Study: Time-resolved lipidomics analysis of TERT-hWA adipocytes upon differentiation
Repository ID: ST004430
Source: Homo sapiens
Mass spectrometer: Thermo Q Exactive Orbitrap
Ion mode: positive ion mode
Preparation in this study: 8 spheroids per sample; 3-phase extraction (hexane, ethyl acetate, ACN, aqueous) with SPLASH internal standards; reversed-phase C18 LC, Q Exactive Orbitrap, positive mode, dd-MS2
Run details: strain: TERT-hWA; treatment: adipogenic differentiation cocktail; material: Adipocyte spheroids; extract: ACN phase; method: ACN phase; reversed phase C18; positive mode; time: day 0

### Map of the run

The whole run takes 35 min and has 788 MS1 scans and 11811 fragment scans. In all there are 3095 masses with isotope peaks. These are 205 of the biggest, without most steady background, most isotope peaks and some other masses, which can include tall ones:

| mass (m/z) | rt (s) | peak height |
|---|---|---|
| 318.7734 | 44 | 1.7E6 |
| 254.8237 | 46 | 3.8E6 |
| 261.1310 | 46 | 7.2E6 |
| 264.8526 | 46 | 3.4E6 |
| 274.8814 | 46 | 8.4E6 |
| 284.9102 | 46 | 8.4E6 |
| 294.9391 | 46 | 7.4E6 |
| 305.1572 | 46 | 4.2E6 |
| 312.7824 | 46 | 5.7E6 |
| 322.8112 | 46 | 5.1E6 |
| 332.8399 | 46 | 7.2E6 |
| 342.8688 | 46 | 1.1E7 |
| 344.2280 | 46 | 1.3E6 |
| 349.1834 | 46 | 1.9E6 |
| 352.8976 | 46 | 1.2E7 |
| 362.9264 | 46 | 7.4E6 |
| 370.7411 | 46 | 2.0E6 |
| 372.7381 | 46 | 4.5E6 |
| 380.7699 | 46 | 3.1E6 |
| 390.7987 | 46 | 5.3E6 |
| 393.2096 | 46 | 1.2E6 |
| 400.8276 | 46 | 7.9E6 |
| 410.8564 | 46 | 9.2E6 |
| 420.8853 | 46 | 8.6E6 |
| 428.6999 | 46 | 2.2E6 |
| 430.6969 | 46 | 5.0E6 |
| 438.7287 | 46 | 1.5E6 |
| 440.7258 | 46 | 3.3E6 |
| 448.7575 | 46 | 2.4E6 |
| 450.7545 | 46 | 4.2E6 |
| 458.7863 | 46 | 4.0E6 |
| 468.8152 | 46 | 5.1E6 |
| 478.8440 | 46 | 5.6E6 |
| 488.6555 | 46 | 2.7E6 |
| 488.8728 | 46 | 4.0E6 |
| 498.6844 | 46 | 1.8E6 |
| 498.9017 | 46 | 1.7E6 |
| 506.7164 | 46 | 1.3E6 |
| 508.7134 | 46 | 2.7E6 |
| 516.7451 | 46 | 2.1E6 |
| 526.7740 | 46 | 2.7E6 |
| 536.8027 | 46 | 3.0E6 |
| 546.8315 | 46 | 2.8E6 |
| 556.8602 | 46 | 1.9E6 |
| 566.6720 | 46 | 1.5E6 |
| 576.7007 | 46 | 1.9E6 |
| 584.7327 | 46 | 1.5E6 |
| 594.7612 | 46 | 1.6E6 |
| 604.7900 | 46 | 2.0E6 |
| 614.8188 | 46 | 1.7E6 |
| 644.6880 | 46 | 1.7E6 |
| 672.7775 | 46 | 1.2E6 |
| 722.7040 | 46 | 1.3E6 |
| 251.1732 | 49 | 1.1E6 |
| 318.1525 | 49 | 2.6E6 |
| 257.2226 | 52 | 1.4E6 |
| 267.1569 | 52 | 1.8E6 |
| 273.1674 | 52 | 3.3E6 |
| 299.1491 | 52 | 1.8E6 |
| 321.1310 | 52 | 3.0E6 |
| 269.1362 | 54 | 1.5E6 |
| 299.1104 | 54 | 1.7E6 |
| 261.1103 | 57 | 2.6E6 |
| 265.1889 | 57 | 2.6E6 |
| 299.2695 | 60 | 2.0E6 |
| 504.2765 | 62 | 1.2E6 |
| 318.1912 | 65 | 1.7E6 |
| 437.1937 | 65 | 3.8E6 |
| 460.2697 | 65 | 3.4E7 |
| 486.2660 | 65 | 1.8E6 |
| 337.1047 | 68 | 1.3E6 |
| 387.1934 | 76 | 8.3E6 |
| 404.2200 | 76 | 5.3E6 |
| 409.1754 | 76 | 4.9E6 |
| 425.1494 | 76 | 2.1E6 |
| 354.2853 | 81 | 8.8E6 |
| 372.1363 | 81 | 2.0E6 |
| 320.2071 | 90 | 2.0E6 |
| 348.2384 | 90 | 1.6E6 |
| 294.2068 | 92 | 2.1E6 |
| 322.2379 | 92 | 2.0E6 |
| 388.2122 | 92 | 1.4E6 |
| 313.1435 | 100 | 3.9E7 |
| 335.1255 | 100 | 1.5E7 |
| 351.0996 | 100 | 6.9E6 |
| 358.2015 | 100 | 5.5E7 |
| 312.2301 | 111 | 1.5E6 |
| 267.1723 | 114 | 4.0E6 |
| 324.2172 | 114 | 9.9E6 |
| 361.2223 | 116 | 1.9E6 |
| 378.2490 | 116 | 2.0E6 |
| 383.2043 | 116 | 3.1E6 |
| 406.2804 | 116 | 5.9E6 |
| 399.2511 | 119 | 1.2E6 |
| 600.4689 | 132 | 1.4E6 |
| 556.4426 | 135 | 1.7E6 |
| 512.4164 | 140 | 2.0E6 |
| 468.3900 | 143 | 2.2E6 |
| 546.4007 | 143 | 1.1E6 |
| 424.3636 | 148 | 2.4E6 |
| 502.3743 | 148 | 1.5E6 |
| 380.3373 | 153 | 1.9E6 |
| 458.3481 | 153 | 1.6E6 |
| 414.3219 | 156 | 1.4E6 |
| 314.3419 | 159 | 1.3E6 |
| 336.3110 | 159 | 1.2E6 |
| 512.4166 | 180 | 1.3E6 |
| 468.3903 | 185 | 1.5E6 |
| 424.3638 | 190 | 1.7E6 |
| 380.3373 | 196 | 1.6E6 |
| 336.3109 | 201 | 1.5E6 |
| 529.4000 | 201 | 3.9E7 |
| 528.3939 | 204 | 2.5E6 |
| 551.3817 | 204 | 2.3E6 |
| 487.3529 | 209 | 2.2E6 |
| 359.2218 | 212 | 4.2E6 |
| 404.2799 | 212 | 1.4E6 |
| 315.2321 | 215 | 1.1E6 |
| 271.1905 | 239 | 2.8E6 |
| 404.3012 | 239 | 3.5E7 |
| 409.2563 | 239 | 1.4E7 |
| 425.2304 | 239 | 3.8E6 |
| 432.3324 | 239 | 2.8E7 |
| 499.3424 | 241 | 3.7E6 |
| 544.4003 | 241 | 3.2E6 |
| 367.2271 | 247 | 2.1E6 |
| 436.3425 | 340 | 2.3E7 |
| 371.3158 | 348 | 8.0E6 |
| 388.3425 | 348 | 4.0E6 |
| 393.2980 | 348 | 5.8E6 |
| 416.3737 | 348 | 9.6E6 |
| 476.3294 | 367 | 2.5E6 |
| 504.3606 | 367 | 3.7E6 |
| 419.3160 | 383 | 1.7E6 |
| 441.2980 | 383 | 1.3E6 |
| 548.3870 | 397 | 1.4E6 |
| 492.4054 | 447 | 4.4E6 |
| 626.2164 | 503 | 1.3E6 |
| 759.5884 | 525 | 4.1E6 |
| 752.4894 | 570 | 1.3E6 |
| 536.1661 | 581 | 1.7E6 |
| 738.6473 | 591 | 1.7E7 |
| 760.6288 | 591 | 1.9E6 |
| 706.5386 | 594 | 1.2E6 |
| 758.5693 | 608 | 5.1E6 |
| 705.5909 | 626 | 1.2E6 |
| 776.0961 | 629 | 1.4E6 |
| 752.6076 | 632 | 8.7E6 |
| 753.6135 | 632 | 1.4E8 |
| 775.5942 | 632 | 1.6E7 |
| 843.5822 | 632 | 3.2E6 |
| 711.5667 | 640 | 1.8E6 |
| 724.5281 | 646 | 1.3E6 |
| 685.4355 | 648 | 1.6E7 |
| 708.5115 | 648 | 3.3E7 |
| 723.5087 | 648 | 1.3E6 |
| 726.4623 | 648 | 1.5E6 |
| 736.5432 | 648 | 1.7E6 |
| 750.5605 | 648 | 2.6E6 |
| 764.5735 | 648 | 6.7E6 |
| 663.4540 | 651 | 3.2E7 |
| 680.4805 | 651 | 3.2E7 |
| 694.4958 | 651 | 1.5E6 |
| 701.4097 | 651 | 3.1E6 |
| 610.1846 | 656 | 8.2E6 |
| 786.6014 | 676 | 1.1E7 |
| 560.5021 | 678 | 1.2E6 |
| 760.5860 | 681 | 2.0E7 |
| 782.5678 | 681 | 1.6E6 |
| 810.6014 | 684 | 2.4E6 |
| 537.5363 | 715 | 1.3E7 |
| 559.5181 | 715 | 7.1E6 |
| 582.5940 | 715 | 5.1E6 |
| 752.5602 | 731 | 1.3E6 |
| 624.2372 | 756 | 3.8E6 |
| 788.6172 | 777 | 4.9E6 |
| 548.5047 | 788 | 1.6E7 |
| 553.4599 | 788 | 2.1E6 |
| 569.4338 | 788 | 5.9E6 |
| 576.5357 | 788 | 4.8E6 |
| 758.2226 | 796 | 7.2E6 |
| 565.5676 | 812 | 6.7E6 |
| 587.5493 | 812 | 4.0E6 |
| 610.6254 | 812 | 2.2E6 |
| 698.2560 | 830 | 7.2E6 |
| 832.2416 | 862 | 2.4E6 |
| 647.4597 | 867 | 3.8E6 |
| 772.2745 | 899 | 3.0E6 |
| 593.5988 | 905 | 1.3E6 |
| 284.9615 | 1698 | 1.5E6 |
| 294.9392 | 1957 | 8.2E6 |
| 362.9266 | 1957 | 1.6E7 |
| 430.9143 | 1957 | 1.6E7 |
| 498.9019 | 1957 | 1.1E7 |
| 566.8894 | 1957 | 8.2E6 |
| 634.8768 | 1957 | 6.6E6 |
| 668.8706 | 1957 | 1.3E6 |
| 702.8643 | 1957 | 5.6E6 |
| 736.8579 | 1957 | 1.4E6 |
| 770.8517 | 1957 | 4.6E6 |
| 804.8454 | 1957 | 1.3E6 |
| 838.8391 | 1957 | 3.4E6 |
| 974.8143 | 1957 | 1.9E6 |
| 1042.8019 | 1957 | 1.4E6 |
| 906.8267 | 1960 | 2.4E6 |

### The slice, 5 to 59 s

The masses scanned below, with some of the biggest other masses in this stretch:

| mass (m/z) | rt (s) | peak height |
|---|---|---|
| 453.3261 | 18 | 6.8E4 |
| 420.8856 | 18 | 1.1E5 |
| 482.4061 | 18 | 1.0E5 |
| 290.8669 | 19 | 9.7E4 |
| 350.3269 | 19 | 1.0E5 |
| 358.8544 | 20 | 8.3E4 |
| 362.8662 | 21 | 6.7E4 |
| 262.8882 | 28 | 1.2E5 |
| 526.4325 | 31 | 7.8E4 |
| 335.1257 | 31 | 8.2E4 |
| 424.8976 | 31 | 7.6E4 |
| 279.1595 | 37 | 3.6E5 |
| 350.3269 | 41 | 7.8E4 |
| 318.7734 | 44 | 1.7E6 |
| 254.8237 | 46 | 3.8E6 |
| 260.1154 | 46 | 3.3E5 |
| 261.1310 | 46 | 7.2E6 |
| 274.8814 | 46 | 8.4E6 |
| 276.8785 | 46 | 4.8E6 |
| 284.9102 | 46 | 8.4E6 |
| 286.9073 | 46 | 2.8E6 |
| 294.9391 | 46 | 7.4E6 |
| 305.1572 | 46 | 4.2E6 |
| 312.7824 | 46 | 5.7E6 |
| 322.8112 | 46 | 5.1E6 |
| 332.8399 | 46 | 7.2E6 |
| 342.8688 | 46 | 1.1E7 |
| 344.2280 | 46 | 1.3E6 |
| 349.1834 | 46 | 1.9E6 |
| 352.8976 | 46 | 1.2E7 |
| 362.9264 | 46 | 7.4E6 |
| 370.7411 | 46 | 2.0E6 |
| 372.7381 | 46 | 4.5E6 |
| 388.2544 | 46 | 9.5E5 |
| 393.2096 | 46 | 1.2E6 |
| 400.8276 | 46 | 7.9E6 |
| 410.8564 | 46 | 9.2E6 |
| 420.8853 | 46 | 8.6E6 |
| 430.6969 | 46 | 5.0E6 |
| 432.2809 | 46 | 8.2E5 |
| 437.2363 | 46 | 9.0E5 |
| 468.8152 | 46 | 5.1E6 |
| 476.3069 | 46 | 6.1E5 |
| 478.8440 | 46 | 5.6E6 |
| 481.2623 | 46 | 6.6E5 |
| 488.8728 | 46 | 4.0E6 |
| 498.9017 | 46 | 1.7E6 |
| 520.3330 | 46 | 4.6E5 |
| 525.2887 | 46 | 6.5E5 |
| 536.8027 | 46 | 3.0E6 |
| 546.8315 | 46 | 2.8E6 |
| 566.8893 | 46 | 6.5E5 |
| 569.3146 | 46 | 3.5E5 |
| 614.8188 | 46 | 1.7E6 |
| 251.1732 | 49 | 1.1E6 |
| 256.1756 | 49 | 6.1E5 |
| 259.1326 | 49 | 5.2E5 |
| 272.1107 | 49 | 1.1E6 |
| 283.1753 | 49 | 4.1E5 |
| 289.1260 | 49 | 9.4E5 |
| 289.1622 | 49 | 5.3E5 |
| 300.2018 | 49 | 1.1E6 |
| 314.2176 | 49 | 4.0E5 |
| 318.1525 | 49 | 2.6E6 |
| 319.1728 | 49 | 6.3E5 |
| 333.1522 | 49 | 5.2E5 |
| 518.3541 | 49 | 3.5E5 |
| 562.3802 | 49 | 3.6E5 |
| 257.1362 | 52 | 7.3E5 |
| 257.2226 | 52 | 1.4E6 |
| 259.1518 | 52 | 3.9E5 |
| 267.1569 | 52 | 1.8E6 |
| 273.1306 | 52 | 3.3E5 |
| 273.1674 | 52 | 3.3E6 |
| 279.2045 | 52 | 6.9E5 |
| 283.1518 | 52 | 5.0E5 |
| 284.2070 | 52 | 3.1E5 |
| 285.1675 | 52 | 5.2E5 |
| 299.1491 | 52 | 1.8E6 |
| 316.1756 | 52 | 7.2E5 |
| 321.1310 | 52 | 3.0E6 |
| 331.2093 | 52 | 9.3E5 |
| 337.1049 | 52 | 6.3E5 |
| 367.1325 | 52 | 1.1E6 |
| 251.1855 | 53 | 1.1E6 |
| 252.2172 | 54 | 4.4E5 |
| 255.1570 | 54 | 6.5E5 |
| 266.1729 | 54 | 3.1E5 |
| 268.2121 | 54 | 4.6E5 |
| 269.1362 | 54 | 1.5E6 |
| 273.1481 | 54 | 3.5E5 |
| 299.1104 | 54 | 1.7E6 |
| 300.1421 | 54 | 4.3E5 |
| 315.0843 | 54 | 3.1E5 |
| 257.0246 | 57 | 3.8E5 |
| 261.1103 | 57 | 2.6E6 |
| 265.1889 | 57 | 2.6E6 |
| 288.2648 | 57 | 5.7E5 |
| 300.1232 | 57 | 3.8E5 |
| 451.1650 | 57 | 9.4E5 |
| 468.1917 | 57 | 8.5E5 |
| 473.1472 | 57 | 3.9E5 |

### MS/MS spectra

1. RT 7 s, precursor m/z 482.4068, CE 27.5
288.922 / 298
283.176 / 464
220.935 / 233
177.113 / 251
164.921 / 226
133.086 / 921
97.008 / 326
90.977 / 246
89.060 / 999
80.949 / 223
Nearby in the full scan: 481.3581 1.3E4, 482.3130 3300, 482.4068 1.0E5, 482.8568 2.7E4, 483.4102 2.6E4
Likely formula C25H52O7 ([M+NH4]+, ion C25H56NO7+). Confidence 0.95. Likely class: Organooxygen compounds.
Peak assignments: 283.176: C12H27O7+
Structure candidates for C25H52O7 [M+NH4]+, most likely first: CCCCCCCCCCCCCOCCOCCOCCOCCOCCOCCO, p=0.29; CC(C)CCCCCCCCCCOCCOCCOCCOCCOCCOCCO, p=0.04; CCCCCCCCCCCC(C)OCCOCCOCCOCCOCCOCCO (in silico), p=0.04; other, p=0.63

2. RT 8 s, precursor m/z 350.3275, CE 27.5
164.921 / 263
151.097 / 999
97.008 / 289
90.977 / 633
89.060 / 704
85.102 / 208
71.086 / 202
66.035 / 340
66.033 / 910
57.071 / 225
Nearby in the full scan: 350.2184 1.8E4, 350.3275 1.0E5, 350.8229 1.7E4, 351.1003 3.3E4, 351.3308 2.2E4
The ion is C19H44NO4+. Confidence 0.95. Likely class: Organooxygen compounds.
Peak assignments: 57.071: C4H9+; 71.086: C5H11+; 85.102: C6H13+; 151.097: C6H15O4+

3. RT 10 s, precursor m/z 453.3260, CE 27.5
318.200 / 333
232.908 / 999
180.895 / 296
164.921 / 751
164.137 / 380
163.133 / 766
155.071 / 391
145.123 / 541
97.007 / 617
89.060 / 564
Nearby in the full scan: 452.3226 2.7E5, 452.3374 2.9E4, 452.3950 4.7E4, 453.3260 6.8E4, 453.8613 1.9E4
The ion is C22H46NO8+. What was isolated is the M+1 isotope of that ion.

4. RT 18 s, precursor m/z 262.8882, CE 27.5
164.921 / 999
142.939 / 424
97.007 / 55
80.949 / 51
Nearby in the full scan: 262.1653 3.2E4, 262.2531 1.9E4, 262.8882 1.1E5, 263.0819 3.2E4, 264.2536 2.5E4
Likely inorganic or metal-containing ion. Confidence 0.80.

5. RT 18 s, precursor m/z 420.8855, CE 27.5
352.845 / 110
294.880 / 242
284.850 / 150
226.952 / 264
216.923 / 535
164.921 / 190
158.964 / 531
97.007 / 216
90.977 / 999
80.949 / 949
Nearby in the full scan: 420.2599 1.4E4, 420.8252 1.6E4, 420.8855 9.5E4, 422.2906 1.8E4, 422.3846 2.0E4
Likely inorganic or metal-containing ion. Confidence 0.80.

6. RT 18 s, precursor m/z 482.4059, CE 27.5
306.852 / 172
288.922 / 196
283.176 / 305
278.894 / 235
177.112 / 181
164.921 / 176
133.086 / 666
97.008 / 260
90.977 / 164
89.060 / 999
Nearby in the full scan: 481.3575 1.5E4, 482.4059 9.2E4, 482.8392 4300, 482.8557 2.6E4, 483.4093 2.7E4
Likely formula C25H52O7 ([M+NH4]+, ion C25H56NO7+). Confidence 0.93. Likely class: Organooxygen compounds.
Peak assignments: 283.176: C12H27O7+
Structure candidates for C25H52O7 [M+NH4]+, most likely first: CCCCCCCCCCCCCOCCOCCOCCOCCOCCOCCO, p=0.23; other, p=0.77

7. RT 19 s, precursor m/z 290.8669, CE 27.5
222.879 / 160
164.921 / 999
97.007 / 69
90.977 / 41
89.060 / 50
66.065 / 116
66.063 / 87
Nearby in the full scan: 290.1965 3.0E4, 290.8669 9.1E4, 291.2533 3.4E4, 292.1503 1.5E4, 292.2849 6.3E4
Likely inorganic or metal-containing ion. Confidence 0.80.

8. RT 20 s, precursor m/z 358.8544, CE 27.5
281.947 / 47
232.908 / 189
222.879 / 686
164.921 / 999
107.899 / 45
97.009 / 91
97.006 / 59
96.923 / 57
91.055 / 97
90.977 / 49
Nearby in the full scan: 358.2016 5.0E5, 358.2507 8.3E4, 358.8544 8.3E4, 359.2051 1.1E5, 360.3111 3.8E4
Likely inorganic or metal-containing ion. Confidence 0.80. The spectrum may be mixed.

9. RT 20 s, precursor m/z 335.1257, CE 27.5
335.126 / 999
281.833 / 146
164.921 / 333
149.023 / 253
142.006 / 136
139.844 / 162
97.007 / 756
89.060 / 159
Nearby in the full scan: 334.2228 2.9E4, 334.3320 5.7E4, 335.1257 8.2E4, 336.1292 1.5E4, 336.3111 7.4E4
The ion is C19H20NaO4+. Another ion of the same compound would help confirm this.

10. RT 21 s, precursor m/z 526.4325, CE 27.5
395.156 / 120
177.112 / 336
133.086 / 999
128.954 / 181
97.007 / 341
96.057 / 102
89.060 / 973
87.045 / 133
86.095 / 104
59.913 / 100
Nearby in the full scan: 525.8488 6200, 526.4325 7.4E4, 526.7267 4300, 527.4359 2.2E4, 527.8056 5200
Likely formula C27H56O8 ([M+NH4]+, ion C27H60NO8+). Confidence 0.89.
Peak assignments: 87.045: C4H7O2+
Structure candidates for C27H56O8 [M+NH4]+, most likely first: CCCCCCCCCCCCCOCCOCCOCCOCCOCCOCCOCCO, p=0.27; CC(C)CCCCCCCCCCOCCOCCOCCOCCOCCOCCOCCO, p=0.07; CCCCCCCCCCCC(C)OCCOCCOCCOCCOCCOCCOCCO (in silico), p=0.04; other, p=0.62

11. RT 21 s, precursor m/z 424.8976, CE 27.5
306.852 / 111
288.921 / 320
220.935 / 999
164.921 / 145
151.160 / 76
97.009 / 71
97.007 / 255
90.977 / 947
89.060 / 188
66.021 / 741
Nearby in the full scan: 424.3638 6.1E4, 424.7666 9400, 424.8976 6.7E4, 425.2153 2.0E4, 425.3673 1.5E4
Likely inorganic or metal-containing ion. Confidence 0.80.

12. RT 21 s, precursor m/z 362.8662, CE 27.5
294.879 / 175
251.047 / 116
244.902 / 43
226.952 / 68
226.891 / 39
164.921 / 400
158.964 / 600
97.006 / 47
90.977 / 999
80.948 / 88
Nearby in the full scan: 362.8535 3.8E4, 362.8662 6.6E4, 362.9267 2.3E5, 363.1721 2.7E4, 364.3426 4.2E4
Likely inorganic or metal-containing ion. Confidence 0.80. The spectrum may be mixed.

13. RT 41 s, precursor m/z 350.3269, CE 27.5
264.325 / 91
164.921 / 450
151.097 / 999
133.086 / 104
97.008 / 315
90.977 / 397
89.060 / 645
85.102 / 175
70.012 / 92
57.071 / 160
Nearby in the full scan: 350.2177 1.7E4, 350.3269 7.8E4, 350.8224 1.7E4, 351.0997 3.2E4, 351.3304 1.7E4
Likely formula C19H40O4 ([M+NH4]+, ion C19H44NO4+). Confidence 0.91.
Peak assignments: 57.071: C4H9+; 85.102: C6H13+; 151.097: C6H15O4+
Structure candidates for C19H40O4 [M+NH4]+, most likely first: 2-[2-(2-tridecoxyethoxy)ethoxy]ethanol, CCCCCCCCCCCCCOCCOCCOCCO, p=0.49; 2-[2-(2-tridecan-2-yloxyethoxy)ethoxy]ethanol, CCCCCCCCCCCC(C)OCCOCCOCCO, p=0.05; other, p=0.46

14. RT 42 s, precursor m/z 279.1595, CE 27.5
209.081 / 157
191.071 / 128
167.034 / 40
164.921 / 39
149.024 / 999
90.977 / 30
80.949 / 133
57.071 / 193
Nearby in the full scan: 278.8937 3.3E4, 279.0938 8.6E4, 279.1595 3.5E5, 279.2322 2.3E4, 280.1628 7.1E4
Likely formula C16H22O4 ([M+H]+, ion C16H23O4+). Confidence 0.95.
Peak assignments: 57.071: C4H9+; 149.024: C8H5O3+; 167.034: C8H7O4+; 191.071: C11H11O3+ (C5H12O lost); 209.081: C11H13O4+ (C5H10 lost)
Structure candidates for C16H22O4 [M+H]+, most likely first: 2-O-pentan-2-yl 1-O-propyl benzene-1,2-dicarboxylate, CCCOC(=O)c1ccccc1C(=O)OC(C)CCC, p=0.06; Dibutyl phthalate, CCCCOC(=O)c1ccccc1C(=O)OCCCC, p=0.04; Diisobutyl phthalate, CC(C)COC(=O)c1ccccc1C(=O)OCC(C)C, p=0.03; other, p=0.87

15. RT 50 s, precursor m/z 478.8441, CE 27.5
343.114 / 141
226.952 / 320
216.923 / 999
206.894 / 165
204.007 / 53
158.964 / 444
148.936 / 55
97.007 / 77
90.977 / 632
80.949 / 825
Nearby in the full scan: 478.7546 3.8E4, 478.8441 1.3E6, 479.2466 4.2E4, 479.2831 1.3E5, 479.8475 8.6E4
Likely inorganic or metal-containing ion. Confidence 0.80.

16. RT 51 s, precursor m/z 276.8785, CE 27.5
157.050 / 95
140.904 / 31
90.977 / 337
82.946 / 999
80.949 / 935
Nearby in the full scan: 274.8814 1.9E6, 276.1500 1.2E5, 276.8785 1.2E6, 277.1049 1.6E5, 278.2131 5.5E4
Likely inorganic or metal-containing ion. Confidence 0.80.

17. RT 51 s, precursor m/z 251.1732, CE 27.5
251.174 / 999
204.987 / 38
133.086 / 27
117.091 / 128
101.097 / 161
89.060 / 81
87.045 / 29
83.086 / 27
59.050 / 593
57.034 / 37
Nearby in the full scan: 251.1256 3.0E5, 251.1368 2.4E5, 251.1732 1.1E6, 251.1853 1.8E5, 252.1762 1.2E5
By mass alone: 117.091 C6H13O2+, 101.097 C6H13O+, 89.060 C4H9O2+. Formula: undetermined. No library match.

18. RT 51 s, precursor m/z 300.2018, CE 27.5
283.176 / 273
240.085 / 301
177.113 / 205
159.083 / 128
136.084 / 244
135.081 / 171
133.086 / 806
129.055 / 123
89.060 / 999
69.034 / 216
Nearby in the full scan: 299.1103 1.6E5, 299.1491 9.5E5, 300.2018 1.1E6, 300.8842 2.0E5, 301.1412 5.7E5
[M+NH4]+ of C12H26O7; best candidate, uncertain: Hexaethylene glycol, OCCOCCOCCOCCOCCOCCO. A better scan would help confirm this. Confidence 0.53.
Peak assignments: 69.034: C4H5O+; 89.060: C4H9O2+; 129.055: C6H9O3+; 133.086: C6H13O3+; 135.081: C9H11O+; 283.176: C12H27O7+ (NH3 lost)
Structure candidates for C12H26O7 [M+NH4]+, most likely first: Hexaethylene glycol, OCCOCCOCCOCCOCCOCCO, p=0.53; other, p=0.47

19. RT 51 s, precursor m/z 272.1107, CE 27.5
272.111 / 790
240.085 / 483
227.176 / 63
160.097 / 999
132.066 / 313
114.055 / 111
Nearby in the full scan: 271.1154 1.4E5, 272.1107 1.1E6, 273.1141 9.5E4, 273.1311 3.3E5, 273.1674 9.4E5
Precursor loses CH4O to 240.085. By mass alone: 160.097 C7H14NO3+, 132.066 C5H10NO3+, 114.055 C5H8NO2+. Candidate ion formulas, none certain: C10H19NNaO6+, score 0.47. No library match.

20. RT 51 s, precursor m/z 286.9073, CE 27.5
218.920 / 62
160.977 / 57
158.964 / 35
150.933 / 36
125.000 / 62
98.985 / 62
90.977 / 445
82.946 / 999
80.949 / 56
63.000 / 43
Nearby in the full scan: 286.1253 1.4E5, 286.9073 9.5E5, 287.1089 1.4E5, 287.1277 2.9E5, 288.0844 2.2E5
Likely inorganic or metal-containing ion. Confidence 0.80.

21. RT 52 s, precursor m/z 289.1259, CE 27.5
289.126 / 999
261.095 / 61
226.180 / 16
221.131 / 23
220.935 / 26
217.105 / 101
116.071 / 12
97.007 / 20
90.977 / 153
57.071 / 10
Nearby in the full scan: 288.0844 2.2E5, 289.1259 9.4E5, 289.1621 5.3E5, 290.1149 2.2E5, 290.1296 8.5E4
The ion is C11H22NaO7+. Another ion of the same compound would help confirm this.

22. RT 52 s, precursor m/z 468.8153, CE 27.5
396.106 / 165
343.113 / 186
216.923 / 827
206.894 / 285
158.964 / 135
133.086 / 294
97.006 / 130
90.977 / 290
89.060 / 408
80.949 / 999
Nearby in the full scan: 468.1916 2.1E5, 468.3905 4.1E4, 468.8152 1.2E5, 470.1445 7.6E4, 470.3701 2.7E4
Likely inorganic or metal-containing ion. A better scan would help confirm this. Confidence 0.78.

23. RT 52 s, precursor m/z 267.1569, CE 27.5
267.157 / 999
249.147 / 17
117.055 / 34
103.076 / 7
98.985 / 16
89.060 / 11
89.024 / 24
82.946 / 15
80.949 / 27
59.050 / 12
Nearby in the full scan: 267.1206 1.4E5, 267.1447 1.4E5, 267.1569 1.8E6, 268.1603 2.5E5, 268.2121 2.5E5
Tentatively Brassylic acid, O=C(O)CCCCCCCCCCCC(=O)O or a related isomer (C13H24O4, [M+Na]+). Confidence 0.65.
Peak assignments: 59.050: C3H7O+; 89.024: C3H5O3+; 89.060: C4H9O2+; 103.076: C5H11O2+; 117.055: C5H9O3+; 249.147: C13H22NaO3+ (H2O lost); 267.157: C13H24NaO4+ (precursor)

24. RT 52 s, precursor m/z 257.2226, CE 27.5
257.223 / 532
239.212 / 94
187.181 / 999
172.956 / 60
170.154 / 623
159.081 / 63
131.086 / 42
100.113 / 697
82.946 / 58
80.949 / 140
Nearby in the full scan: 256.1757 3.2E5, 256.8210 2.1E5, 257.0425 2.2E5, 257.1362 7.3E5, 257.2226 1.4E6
Likely formula C14H28N2O2 ([M+H]+, ion C14H29N2O2+). Confidence 0.99. The spectrum may be mixed.
Peak assignments: 100.113: C6H14N+; 131.086: C10H11+; 170.154: C10H20NO+ (C4H9NO lost); 187.181: C10H23N2O+ (C4H6O lost); 239.212: C14H27N2O+ (H2O lost); 257.223: C14H29N2O2+ (precursor)

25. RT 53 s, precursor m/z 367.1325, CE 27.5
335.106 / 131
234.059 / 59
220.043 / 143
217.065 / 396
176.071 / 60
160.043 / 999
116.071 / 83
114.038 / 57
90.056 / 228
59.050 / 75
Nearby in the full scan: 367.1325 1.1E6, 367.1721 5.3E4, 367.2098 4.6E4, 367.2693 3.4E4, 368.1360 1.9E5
[M+H]+ of C17H22N2O5S, probably COC(=O)C(NC(=O)Cc1ccccc1)C1NC(C(=O)O)C(C)(C)S1. Confidence 0.72.
Peak assignments: 59.050: C3H7O+; 90.056: C3H8NO2+; 114.038: C5H8NS+; 116.071: C5H10NO2+; 160.043: C6H10NO2S+ (*C1NC(C(=O)O)C(C)(C)S1); 176.071: C10H10NO2+; 220.043: C11H10NO2S+; 234.059: C12H12NO2S+; 335.106: C16H19N2O4S+ (CH4O lost)
Structure candidates for C17H22N2O5S [M+H]+, most likely first: COC(=O)C(NC(=O)Cc1ccccc1)C1NC(C(=O)O)C(C)(C)S1, p=0.72; other, p=0.28

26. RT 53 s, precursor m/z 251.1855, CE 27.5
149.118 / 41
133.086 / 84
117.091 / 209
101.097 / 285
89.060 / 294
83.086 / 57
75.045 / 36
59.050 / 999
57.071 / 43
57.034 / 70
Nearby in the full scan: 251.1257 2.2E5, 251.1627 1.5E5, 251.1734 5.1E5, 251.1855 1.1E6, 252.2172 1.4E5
Likely formula C12H26O5 ([M+H]+, ion C12H27O5+). Confidence 0.95.
Peak assignments: 57.034: C3H5O+; 57.071: C4H9+; 59.050: C3H7O+; 83.086: C6H11+; 89.060: C4H9O2+; 101.097: C6H13O+; 117.091: C6H13O2+; 133.086: C6H13O3+; 149.118: C7H17O3+

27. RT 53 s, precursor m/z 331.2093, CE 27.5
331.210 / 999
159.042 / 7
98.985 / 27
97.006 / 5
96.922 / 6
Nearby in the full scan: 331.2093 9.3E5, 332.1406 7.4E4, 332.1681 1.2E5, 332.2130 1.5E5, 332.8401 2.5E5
Tentatively PPG (5), CC(O)COC(C)COC(C)COC(C)COC(C)CO or a related isomer (C15H32O6, [M+Na]+). Another ion of the same compound would help confirm this. Confidence 0.70.

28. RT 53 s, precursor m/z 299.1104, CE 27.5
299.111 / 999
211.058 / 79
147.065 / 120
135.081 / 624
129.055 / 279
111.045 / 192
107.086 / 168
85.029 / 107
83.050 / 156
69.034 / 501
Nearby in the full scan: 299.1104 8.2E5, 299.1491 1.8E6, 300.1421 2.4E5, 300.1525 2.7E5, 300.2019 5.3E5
Likely formula C12H20O7 ([M+Na]+, ion C12H20NaO7+). Confidence 0.79. The spectrum may be mixed.
Peak assignments: 69.034: C4H5O+; 83.050: C5H7O+; 85.029: C4H5O2+; 107.086: C8H11+; 111.045: C6H7O2+; 129.055: C6H9O3+; 135.081: C9H11O+; 147.065: C6H11O4+; 211.058: C8H12NaO5+ (C4H8O2 lost); 299.111: C12H20NaO7+ (precursor)
Structure candidates for C12H20O7 [M+Na]+, most likely first: 3R-[3R-(3R-Hydroxybutyryloxy)-butyryloxy)buteric acid, CC(O)CC(=O)OC(C)CC(=O)OC(C)CC(=O)O, p=0.49; other, p=0.51

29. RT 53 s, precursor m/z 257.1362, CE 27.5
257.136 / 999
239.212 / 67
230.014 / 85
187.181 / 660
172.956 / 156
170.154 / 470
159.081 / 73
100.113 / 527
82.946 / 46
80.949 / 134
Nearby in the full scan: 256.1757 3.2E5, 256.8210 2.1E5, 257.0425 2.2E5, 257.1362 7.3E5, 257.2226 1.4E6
By mass alone: 100.113 C6H14N+. Formula: undetermined. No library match. The spectrum may be mixed.

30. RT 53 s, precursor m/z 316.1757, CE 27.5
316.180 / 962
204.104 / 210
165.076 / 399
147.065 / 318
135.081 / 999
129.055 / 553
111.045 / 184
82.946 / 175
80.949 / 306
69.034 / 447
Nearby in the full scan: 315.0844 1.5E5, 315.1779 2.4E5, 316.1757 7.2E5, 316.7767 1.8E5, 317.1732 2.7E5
By mass alone: 165.076 C6H13O5+, 147.065 C6H11O4+, 135.081 C9H11O+, 129.055 C6H9O3+, 111.045 C6H7O2+. Formula: undetermined. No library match.

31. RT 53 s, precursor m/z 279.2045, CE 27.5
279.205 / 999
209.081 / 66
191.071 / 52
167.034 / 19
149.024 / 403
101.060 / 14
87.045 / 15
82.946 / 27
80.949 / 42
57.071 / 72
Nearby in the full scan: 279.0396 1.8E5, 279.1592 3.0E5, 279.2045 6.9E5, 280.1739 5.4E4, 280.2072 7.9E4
Elutes with scan 24, and the two masses fit one molecule, C14H28N2O2, as [M+H]+ there and [M+Na]+ here. That would make the ion C14H28N2NaO2+.

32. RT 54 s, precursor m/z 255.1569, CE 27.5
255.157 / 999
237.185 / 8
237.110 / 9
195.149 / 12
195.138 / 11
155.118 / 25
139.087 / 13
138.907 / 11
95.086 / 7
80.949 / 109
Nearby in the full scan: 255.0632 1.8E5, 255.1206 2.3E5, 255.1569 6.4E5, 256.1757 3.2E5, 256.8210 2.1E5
Formula: undetermined. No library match. The spectrum may be mixed.

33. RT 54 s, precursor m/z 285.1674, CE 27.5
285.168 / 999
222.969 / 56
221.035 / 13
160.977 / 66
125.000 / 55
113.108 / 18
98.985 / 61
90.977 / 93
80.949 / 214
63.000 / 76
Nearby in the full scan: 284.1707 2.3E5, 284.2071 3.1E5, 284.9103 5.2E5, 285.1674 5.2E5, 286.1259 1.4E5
Ion formula probably C13H26NaO5+. Another ion of the same compound would help confirm this. The spectrum may be mixed.

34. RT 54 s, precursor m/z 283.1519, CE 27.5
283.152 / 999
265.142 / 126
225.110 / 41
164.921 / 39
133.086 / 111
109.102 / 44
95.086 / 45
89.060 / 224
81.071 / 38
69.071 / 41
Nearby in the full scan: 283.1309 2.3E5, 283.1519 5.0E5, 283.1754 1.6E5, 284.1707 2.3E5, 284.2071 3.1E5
Ion formula probably C13H24NaO5+. A better scan would help confirm this. Confidence 0.76. The spectrum may be mixed.
Peak assignments: 69.071: C5H9+; 81.071: C6H9+; 89.060: C4H9O2+; 95.086: C7H11+; 109.102: C8H13+; 133.086: C6H13O3+; 225.110: C10H18NaO4+ (C3H6O lost); 265.142: C13H22NaO4+ (H2O lost); 283.152: C13H24NaO5+ (precursor)

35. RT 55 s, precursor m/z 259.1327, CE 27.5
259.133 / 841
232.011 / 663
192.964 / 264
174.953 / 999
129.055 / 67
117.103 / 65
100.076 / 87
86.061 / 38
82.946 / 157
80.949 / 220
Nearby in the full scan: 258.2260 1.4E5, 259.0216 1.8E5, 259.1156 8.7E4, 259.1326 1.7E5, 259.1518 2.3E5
By mass alone: 129.055 C6H9O3+, 117.103 C5H13N2O+, 100.076 C5H10NO+. Formula: undetermined. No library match. The spectrum may be mixed.

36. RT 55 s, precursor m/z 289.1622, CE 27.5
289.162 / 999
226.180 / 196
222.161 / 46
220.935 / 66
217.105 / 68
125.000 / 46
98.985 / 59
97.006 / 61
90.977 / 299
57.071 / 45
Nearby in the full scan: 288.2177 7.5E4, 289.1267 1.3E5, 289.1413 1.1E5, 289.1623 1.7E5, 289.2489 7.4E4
Ion formula probably C12H26NaO6+. The spectrum may be mixed.

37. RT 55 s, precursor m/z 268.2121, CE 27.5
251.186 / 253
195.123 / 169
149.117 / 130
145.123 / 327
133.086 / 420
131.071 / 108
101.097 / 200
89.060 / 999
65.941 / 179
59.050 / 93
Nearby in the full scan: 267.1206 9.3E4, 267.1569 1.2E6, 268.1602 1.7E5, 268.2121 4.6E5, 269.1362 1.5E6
[M+NH4]+ of C12H26O5, probably Tetraethyleneglycol monobutyl ether, CCCCOCCOCCOCCOCCO. Confidence 0.87.
Peak assignments: 59.050: C3H7O+; 89.060: C4H9O2+ (*CCOCCO); 101.097: C6H13O+ (*CCOCCCC); 131.071: C6H11O3+; 133.086: C6H13O3+ (*CCOCCOCCO); 145.123: C8H17O2+ (*CCOCCOCCCC); 149.117: C7H17O3+; 195.123: C8H19O5+ (*OCCOCCOCCOCCO); 251.186: C12H27O5+ (NH3 lost)
Structure candidates for C12H26O5 [M+NH4]+, most likely first: Tetraethyleneglycol monobutyl ether, CCCCOCCOCCOCCOCCO, p=0.87; other, p=0.13

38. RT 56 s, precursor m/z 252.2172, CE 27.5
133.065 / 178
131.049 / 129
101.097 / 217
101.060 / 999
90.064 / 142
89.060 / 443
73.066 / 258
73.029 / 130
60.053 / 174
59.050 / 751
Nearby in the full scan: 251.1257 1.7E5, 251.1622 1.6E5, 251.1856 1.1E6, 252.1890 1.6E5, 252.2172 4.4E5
Likely formula C12H26O4 ([M+NH4]+, ion C12H30NO4+). A better scan would help confirm this. Confidence 0.72. The spectrum may be mixed.
Peak assignments: 59.050: C3H7O+; 73.029: C3H5O2+; 73.066: C4H9O+; 89.060: C4H9O2+; 101.060: C5H9O2+; 101.097: C6H13O+

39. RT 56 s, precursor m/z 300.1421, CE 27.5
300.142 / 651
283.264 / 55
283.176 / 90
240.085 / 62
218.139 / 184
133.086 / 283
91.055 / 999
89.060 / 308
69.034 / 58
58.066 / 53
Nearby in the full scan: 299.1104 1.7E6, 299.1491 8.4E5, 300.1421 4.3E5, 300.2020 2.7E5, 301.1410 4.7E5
Ion formula probably C12H23NNaO6+. Another ion of the same compound would help confirm this. Confidence 0.74. The spectrum may be mixed.
Peak assignments: 58.066: C3H8N+; 69.034: C4H5O+; 89.060: C4H9O2+; 91.055: C7H7+; 133.086: C6H13O3+; 218.139: C10H20NO4+ (C2H3NaO2 lost); 240.085: C9H15NNaO5+ (C3H8O lost); 300.142: C12H23NNaO6+ (precursor)

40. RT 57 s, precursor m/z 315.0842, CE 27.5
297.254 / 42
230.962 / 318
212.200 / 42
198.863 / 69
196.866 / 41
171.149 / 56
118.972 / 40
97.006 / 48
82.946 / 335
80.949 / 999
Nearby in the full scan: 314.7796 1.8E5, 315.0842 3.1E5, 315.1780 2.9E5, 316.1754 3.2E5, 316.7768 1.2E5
Appears at about the same time as scan 28, and the two masses fit one molecule, C12H20O7, as [M+Na]+ there and [M+K]+ here. The ion is then C12H20KO7+.

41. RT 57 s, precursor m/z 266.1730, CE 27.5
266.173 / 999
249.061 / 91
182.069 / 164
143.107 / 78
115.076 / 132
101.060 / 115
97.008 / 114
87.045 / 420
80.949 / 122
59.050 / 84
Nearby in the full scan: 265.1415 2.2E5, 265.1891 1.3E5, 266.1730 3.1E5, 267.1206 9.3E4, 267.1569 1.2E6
By mass alone: 143.107 C8H15O2+, 115.076 C6H11O2+, 101.060 C5H9O2+. Formula: undetermined. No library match.

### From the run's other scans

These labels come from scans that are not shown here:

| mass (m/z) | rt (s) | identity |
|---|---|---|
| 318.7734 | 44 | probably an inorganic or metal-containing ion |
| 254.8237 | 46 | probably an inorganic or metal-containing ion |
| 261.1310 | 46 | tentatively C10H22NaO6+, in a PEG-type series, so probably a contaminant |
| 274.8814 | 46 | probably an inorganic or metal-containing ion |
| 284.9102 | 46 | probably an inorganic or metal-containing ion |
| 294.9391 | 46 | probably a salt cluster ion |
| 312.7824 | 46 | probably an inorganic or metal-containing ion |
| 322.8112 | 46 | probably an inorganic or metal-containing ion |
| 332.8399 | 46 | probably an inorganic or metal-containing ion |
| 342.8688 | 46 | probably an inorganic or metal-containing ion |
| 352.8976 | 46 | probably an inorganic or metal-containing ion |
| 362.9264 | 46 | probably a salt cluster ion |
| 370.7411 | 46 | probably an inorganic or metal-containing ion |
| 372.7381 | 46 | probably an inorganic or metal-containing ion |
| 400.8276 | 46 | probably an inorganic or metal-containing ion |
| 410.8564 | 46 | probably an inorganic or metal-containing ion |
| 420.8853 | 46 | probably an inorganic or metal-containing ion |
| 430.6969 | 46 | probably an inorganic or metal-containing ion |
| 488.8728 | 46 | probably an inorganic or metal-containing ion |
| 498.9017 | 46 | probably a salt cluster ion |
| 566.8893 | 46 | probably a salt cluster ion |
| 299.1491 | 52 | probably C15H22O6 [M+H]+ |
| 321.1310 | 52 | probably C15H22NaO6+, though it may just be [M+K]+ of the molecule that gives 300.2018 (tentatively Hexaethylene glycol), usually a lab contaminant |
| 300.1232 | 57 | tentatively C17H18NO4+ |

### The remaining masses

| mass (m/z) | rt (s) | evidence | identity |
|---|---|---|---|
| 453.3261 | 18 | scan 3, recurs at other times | perhaps an isotope peak of C22H46NO8+ (perhaps background, or a peak's tail) |
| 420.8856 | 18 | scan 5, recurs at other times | probably an inorganic or metal-containing ion (perhaps background, or a peak's tail) |
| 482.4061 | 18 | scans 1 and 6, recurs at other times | probably C25H52O7 [M+NH4]+ (perhaps background, or a peak's tail) |
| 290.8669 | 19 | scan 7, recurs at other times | probably an inorganic or metal-containing ion (perhaps background, or a peak's tail) |
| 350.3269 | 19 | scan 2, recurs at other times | C19H44NO4+ (perhaps background, or a peak's tail) |
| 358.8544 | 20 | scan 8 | probably an inorganic or metal-containing ion |
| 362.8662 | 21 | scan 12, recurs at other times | probably an inorganic or metal-containing ion (perhaps background, or a peak's tail) |
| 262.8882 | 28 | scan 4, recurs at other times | probably an inorganic or metal-containing ion (perhaps background, or a peak's tail) |
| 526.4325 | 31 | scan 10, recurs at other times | probably C27H56O8 [M+NH4]+ (perhaps background, or a peak's tail) |
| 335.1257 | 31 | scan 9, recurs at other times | probably C19H20NaO4+ (perhaps background, or a peak's tail) |
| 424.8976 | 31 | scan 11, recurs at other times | probably an inorganic or metal-containing ion (perhaps background, or a peak's tail) |
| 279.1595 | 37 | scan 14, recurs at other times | probably C16H22O4 [M+H]+ (perhaps background, or a peak's tail) |
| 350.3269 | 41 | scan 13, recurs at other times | probably C19H40O4 [M+NH4]+ (perhaps background, or a peak's tail) |
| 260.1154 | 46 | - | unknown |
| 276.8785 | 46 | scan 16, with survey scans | probably an isotope peak of 274.8814 |
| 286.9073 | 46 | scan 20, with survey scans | probably an isotope peak of 284.9102 |
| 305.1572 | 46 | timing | probably [M+Na]+ of the molecule that gives 300.2018 (tentatively Hexaethylene glycol), usually a lab contaminant |
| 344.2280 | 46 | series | probably a PEG-type polymer or detergent, in a series 44.026 Da apart in neutral mass |
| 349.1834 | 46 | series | probably a PEG-type polymer or detergent, in a series 44.026 Da apart in neutral mass |
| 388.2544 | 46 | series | probably a PEG-type polymer or detergent, in a series 44.026 Da apart in neutral mass |
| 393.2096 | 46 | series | probably a PEG-type polymer or detergent, in a series 44.026 Da apart in neutral mass |
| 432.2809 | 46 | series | probably a PEG-type polymer or detergent, in a series 44.026 Da apart in neutral mass |
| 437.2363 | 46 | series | probably a PEG-type polymer or detergent, in a series 44.026 Da apart in neutral mass |
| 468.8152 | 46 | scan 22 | probably an inorganic or metal-containing ion |
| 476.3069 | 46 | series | probably a PEG-type polymer or detergent, in a series 44.026 Da apart in neutral mass |
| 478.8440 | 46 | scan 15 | probably an inorganic or metal-containing ion |
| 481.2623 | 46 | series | probably a PEG-type polymer or detergent, in a series 44.026 Da apart in neutral mass |
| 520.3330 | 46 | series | probably a PEG-type polymer or detergent, in a series 44.026 Da apart in neutral mass |
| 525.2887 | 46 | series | probably a PEG-type polymer or detergent, in a series 44.026 Da apart in neutral mass |
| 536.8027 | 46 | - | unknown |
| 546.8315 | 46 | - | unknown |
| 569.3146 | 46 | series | probably a PEG-type polymer or detergent, in a series 44.026 Da apart in neutral mass |
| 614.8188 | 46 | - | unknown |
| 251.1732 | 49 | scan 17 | unknown |
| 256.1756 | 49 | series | probably a PEG-type polymer or detergent, in a series 44.026 Da apart in neutral mass |
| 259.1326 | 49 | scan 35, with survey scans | probably an isotope peak of 257.1362 |
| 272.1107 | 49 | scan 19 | unknown |
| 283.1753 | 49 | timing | probably [M+H]+ of the molecule that gives 300.2018 (tentatively Hexaethylene glycol), usually a lab contaminant |
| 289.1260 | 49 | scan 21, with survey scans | probably an isotope peak of 287.1274, and not the ion that its scan alone suggests |
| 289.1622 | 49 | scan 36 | tentatively C12H26NaO6+ (the spectrum may be mixed) |
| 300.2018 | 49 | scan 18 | tentatively Hexaethylene glycol, C12H26O7 [M+NH4]+, usually a lab contaminant |
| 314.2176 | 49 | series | probably a PEG-type polymer or detergent, in a series 44.026 Da apart in neutral mass |
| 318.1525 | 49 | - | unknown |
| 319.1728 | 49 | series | probably a PEG-type polymer or detergent, in a series 44.026 Da apart in neutral mass |
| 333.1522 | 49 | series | probably a PEG-type polymer or detergent, in a series 44.026 Da apart in neutral mass |
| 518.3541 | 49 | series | probably a PEG-type polymer or detergent, in a series 44.026 Da apart in neutral mass |
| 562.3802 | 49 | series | probably a PEG-type polymer or detergent, in a series 44.026 Da apart in neutral mass |
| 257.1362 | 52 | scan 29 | unknown |
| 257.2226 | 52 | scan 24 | probably C14H28N2O2 [M+H]+ (the spectrum may be mixed) |
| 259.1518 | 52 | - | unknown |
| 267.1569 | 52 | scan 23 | tentatively Brassylic acid or an isomer, C13H24O4 [M+Na]+, usually a lab contaminant |
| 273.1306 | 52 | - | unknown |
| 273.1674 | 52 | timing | probably [M+Na]+ of the molecule that gives 268.2121 (likely Tetraethyleneglycol monobutyl ether), usually a lab contaminant |
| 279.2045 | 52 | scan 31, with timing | probably [M+Na]+ of the molecule that gives 257.2226 (C14H28N2O2) |
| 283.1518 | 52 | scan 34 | tentatively C13H24NaO5+ (the spectrum may be mixed) |
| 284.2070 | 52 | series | probably a PEG-type polymer or detergent, in a series 44.026 Da apart in neutral mass |
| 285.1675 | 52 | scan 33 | tentatively C13H26NaO5+ (the spectrum may be mixed) |
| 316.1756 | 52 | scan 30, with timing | probably [M+NH4]+ of the molecule that gives 299.1491 (C15H22O6) |
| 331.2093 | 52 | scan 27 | tentatively PPG (5) or an isomer, C15H32O6 [M+Na]+, usually a lab contaminant |
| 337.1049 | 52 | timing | probably [M+K]+ of the molecule that gives 299.1491 (C15H22O6) |
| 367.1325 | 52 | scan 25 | likely COC(=O)C(NC(=O)Cc1ccccc1)C1NC(C(=O)O)C(C)(C)S1, C17H22N2O5S [M+H]+ |
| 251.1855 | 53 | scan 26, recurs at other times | probably C12H26O5 [M+H]+ (perhaps background, or a peak's tail) |
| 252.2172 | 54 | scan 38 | probably C12H26O4 [M+NH4]+ (the spectrum may be mixed) |
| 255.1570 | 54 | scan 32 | unknown |
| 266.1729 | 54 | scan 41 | unknown |
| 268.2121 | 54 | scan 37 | likely Tetraethyleneglycol monobutyl ether, C12H26O5 [M+NH4]+, usually a lab contaminant |
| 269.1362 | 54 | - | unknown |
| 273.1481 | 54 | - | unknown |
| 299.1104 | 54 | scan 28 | probably C12H20O7 [M+Na]+ (the spectrum may be mixed) |
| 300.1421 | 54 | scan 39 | tentatively C12H23NNaO6+ (the spectrum may be mixed) |
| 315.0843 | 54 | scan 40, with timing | probably [M+K]+ of the molecule that gives 299.1104 (C12H20O7) |
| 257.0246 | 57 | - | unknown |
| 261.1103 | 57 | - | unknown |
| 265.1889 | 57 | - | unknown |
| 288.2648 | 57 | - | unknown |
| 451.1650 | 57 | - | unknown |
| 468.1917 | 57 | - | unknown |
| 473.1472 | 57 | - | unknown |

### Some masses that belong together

- At 49 s, 3 masses probably come from one molecule, tentatively Hexaethylene glycol (C12H26O7), usually a lab contaminant: 300.2018 [M+NH4]+, 283.1753 [M+H]+ and 305.1572 [M+Na]+.
- At 52 s, 2 masses probably come from one molecule, C14H28N2O2: 257.2226 [M+H]+ and 279.2045 [M+Na]+.
- At 52 s, 3 masses probably come from one molecule, C15H22O6: 299.1491 [M+H]+, 316.1756 [M+NH4]+ and 337.1049 [M+K]+.
- At 54 s, 2 masses probably come from one molecule, likely Tetraethyleneglycol monobutyl ether (C12H26O5), usually a lab contaminant: 268.2121 [M+NH4]+ and 273.1674 [M+Na]+.
- At 54 s, 2 masses probably come from one molecule, C12H20O7: 299.1104 [M+Na]+ and 315.0843 [M+K]+.